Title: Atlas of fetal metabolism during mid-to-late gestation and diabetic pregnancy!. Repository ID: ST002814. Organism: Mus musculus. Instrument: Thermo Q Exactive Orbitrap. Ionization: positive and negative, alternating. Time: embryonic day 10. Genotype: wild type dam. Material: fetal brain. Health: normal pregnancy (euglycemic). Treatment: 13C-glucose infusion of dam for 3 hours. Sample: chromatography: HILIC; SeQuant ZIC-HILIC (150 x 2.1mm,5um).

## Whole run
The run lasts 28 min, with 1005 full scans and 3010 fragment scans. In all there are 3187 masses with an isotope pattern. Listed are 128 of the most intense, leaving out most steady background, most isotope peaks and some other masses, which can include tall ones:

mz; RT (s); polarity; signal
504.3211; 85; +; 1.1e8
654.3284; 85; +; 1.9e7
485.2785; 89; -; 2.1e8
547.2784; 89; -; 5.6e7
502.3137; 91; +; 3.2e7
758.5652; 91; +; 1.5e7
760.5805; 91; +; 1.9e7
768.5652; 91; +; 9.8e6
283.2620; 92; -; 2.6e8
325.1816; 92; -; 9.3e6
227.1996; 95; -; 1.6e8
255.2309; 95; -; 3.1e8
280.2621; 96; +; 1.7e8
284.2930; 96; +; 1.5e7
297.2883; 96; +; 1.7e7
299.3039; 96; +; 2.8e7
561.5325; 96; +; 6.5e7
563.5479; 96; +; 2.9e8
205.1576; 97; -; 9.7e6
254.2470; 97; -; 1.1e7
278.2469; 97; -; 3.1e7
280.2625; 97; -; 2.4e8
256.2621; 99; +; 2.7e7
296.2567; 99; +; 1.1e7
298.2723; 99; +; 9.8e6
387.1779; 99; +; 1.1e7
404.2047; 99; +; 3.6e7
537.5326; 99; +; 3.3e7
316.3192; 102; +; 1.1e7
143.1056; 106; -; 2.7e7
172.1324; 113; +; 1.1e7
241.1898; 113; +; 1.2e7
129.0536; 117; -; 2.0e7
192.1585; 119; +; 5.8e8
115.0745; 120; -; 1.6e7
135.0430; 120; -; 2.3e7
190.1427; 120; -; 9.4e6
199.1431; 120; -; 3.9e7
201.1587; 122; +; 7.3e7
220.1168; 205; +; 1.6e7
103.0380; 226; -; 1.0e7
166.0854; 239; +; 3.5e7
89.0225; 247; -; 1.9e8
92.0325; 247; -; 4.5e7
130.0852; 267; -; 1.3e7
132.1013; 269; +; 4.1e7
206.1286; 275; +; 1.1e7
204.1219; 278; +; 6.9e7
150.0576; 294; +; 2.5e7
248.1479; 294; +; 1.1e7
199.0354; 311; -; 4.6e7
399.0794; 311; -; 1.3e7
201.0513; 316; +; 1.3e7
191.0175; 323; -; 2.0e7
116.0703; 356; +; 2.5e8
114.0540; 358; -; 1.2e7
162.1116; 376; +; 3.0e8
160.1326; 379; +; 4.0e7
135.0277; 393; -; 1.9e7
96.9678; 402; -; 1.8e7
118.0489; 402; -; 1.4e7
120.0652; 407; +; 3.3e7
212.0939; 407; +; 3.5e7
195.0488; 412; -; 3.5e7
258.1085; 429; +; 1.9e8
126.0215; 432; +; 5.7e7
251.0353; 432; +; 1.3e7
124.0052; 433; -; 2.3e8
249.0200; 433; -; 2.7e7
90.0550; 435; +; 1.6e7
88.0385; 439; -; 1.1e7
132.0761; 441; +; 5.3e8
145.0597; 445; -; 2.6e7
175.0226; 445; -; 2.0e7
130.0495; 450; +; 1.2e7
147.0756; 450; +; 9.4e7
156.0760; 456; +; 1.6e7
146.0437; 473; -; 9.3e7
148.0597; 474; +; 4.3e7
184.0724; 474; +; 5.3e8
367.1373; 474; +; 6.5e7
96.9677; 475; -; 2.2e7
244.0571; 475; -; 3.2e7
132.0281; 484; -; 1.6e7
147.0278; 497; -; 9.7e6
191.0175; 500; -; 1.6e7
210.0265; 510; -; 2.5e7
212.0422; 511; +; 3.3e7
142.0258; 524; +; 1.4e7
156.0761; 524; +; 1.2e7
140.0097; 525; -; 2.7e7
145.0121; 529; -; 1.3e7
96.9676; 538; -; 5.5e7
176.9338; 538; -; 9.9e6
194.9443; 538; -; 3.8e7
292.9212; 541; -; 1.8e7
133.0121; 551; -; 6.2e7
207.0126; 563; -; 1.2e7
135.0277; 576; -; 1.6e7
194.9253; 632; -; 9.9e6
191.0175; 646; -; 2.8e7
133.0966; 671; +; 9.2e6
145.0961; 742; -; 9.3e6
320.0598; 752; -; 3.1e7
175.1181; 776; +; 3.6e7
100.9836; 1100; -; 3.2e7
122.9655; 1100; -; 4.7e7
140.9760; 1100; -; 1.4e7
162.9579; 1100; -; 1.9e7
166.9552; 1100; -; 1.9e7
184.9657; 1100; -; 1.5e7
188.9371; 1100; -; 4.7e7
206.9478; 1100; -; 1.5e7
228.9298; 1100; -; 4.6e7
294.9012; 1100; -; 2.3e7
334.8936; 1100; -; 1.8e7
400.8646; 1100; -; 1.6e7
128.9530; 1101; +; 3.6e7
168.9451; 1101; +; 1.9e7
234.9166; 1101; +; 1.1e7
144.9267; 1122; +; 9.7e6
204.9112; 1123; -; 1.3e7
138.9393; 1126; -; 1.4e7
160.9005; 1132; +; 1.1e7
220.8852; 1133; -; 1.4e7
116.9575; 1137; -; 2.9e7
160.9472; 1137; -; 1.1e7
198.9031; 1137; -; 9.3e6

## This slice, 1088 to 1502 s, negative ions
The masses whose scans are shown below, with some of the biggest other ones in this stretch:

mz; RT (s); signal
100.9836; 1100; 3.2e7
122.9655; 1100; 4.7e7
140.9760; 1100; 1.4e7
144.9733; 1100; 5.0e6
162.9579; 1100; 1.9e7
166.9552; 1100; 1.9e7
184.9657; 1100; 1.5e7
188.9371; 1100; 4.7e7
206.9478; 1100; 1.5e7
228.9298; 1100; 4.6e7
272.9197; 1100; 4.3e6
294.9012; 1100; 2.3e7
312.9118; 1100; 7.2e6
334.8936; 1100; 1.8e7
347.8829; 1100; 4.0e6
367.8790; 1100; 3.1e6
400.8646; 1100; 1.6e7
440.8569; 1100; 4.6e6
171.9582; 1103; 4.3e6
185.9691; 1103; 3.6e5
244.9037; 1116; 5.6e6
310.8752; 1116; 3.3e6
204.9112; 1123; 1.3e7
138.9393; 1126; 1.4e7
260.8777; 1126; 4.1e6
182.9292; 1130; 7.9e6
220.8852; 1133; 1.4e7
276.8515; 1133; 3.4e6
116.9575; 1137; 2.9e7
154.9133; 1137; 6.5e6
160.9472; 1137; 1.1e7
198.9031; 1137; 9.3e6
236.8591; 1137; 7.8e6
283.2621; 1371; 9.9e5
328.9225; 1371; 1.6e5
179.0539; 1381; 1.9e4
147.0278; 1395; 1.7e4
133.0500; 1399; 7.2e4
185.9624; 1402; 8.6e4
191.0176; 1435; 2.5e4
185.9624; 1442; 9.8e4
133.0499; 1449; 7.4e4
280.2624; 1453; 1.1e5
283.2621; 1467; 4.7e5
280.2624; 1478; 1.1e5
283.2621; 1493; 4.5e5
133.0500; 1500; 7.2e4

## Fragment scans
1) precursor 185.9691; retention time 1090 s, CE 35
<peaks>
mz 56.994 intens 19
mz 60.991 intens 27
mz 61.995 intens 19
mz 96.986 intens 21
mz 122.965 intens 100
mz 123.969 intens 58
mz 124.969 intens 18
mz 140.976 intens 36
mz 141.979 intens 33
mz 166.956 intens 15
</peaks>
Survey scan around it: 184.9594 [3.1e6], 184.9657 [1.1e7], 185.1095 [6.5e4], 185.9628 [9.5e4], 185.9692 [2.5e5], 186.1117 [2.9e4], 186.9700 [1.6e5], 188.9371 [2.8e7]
Reads as inorganic or metal-containing ion.

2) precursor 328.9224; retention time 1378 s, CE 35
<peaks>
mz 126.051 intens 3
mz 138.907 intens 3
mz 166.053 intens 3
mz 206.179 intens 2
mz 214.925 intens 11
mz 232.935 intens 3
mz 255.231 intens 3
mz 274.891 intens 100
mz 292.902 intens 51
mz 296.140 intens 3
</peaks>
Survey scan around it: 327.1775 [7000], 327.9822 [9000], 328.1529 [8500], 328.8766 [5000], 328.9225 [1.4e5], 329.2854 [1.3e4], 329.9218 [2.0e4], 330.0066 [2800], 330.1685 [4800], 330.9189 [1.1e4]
Reads as inorganic or metal-containing ion.

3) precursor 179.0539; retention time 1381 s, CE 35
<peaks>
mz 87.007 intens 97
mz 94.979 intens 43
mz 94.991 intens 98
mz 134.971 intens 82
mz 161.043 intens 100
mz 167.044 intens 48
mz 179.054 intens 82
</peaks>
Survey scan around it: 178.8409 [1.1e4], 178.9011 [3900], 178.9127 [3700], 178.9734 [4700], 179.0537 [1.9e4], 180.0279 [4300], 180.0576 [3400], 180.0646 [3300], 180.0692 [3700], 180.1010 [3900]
The ion is C6H11O6-. The spectrum may be mixed.

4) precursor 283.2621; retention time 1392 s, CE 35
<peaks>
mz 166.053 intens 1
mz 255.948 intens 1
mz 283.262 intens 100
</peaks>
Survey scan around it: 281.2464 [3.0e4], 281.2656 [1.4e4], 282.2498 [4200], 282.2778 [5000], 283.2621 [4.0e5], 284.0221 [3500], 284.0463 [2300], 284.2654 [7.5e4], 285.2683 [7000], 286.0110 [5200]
The ion is C18H35O2-. A better scan would help confirm this.

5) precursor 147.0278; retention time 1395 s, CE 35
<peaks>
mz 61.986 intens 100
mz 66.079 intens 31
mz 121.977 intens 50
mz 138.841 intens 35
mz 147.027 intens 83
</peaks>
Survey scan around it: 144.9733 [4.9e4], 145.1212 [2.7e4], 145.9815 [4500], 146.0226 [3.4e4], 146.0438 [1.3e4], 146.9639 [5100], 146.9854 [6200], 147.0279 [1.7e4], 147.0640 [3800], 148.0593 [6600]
Reads as inorganic or metal-containing ion.

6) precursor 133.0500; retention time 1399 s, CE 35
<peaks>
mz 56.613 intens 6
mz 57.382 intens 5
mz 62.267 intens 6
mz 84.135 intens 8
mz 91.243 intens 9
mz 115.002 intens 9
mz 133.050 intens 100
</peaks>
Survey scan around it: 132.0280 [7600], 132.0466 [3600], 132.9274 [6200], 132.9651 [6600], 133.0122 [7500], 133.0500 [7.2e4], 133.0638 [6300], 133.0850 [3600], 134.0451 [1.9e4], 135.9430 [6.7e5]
Tentative composition C5H9O4-. A better scan would help confirm this.

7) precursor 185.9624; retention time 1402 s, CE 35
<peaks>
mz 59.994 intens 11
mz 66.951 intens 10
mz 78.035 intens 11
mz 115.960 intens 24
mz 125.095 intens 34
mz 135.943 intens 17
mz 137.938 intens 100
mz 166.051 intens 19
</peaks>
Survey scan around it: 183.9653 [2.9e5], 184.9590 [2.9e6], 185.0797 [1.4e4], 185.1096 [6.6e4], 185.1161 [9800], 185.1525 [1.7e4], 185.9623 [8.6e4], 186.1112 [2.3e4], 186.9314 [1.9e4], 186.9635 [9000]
Reads as inorganic or metal-containing ion.

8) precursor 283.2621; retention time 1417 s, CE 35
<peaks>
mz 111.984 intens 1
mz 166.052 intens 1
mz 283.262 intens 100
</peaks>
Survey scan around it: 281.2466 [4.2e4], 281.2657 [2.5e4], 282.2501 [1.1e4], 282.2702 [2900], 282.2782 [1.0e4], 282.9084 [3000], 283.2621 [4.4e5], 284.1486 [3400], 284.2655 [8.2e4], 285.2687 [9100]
The ion is C18H35O2-. A better scan would help confirm this.

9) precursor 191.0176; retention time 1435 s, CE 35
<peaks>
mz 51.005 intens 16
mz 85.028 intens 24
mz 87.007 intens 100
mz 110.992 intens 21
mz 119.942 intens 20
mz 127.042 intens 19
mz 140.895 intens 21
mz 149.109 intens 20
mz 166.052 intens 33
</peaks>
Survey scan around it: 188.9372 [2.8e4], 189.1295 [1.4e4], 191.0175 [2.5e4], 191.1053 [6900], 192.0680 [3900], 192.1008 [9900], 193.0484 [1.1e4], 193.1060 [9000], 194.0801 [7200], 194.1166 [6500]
The ion is C6H7O7-. A better scan would help confirm this. Much of the strong signal is not assigned to this ion.

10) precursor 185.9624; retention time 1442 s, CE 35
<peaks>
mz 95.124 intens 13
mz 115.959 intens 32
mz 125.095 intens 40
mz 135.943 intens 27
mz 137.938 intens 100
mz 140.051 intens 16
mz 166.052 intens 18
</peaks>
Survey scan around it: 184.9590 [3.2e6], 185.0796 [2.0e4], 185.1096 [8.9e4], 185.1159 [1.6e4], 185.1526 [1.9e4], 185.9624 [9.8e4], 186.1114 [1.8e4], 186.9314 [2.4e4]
Reads as inorganic or metal-containing ion.

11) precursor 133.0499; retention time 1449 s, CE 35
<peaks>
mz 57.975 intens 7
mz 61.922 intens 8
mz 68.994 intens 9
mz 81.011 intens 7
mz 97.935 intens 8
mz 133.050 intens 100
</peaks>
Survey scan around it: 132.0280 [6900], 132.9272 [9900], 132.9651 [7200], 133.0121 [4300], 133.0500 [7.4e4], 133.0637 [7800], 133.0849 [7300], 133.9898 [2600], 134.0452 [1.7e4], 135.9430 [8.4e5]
The ion is C5H9O4-.

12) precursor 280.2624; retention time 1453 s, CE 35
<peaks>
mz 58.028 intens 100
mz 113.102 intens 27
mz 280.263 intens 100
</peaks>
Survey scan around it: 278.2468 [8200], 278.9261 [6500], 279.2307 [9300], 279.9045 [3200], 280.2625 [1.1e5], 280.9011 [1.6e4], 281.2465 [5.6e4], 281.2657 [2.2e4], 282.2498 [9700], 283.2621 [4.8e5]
Tentative composition C18H34NO-. A better scan would help confirm this.

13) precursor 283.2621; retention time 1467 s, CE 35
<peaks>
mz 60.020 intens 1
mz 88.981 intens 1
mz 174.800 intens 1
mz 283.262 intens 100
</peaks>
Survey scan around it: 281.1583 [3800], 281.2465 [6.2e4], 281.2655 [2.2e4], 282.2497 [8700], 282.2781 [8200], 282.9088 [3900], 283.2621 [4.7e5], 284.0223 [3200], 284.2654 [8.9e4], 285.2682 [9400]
Tentative composition C18H35O2-.

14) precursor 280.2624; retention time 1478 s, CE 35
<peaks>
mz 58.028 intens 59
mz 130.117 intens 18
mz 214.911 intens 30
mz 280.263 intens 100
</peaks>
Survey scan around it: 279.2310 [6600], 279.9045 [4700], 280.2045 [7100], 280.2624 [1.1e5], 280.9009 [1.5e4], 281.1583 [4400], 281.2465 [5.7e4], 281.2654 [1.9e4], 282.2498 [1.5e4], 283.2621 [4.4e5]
Tentative composition C18H34NO-.

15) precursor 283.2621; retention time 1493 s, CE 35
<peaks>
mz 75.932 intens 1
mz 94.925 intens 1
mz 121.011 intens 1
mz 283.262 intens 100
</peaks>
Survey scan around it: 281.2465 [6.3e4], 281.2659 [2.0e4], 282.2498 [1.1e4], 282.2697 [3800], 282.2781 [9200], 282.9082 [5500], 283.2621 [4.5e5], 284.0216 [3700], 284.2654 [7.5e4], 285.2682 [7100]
Tentative composition C18H35O2-.

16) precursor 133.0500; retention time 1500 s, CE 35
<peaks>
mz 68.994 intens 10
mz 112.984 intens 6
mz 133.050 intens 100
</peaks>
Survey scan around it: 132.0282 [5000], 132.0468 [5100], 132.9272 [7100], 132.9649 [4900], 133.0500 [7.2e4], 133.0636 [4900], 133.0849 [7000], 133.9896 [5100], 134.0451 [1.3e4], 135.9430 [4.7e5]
Tentative composition C5H9O4-. A better scan would help confirm this.

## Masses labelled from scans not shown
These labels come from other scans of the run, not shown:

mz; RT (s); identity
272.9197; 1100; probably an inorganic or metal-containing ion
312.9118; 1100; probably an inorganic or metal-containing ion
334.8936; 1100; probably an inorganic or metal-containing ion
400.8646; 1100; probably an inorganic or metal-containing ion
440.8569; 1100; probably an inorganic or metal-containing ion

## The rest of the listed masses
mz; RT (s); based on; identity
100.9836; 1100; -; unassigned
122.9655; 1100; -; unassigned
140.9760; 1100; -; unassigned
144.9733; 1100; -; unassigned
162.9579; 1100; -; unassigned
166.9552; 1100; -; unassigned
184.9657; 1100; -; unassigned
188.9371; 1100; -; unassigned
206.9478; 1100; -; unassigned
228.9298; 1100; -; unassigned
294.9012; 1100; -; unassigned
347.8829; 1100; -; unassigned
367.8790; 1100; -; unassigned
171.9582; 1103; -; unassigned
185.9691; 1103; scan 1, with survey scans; probably an isotope peak of 184.9657
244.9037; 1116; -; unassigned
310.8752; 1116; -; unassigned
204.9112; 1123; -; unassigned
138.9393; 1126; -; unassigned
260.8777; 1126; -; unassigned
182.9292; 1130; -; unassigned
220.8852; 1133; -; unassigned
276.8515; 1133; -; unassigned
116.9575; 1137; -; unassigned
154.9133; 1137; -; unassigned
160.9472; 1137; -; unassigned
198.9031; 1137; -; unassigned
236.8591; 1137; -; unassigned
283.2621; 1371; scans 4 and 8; probably C18H35O2-
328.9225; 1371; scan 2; probably an inorganic or metal-containing ion
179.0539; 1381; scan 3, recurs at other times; probably C6H11O6- (the spectrum may be mixed) (perhaps background, or a peak's tail)
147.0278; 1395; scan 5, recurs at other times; probably an inorganic or metal-containing ion (perhaps background, or a peak's tail)
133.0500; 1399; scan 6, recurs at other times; tentatively C5H9O4- (perhaps background, or a peak's tail)
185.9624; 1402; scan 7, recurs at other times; probably an inorganic or metal-containing ion (perhaps background, or a peak's tail)
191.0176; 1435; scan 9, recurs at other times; probably C6H7O7- (the spectrum may be mixed) (perhaps background, or a peak's tail)
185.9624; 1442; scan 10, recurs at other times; probably an inorganic or metal-containing ion (perhaps background, or a peak's tail)
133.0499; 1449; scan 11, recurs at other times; probably C5H9O4- (perhaps background, or a peak's tail)
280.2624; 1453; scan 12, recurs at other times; tentatively C18H34NO- (perhaps background, or a peak's tail)
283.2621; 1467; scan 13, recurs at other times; tentatively C18H35O2- (perhaps background, or a peak's tail)
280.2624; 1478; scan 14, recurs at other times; tentatively C18H34NO- (perhaps background, or a peak's tail)
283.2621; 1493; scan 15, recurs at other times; tentatively C18H35O2- (perhaps background, or a peak's tail)
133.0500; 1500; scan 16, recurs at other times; tentatively C5H9O4- (perhaps background, or a peak's tail)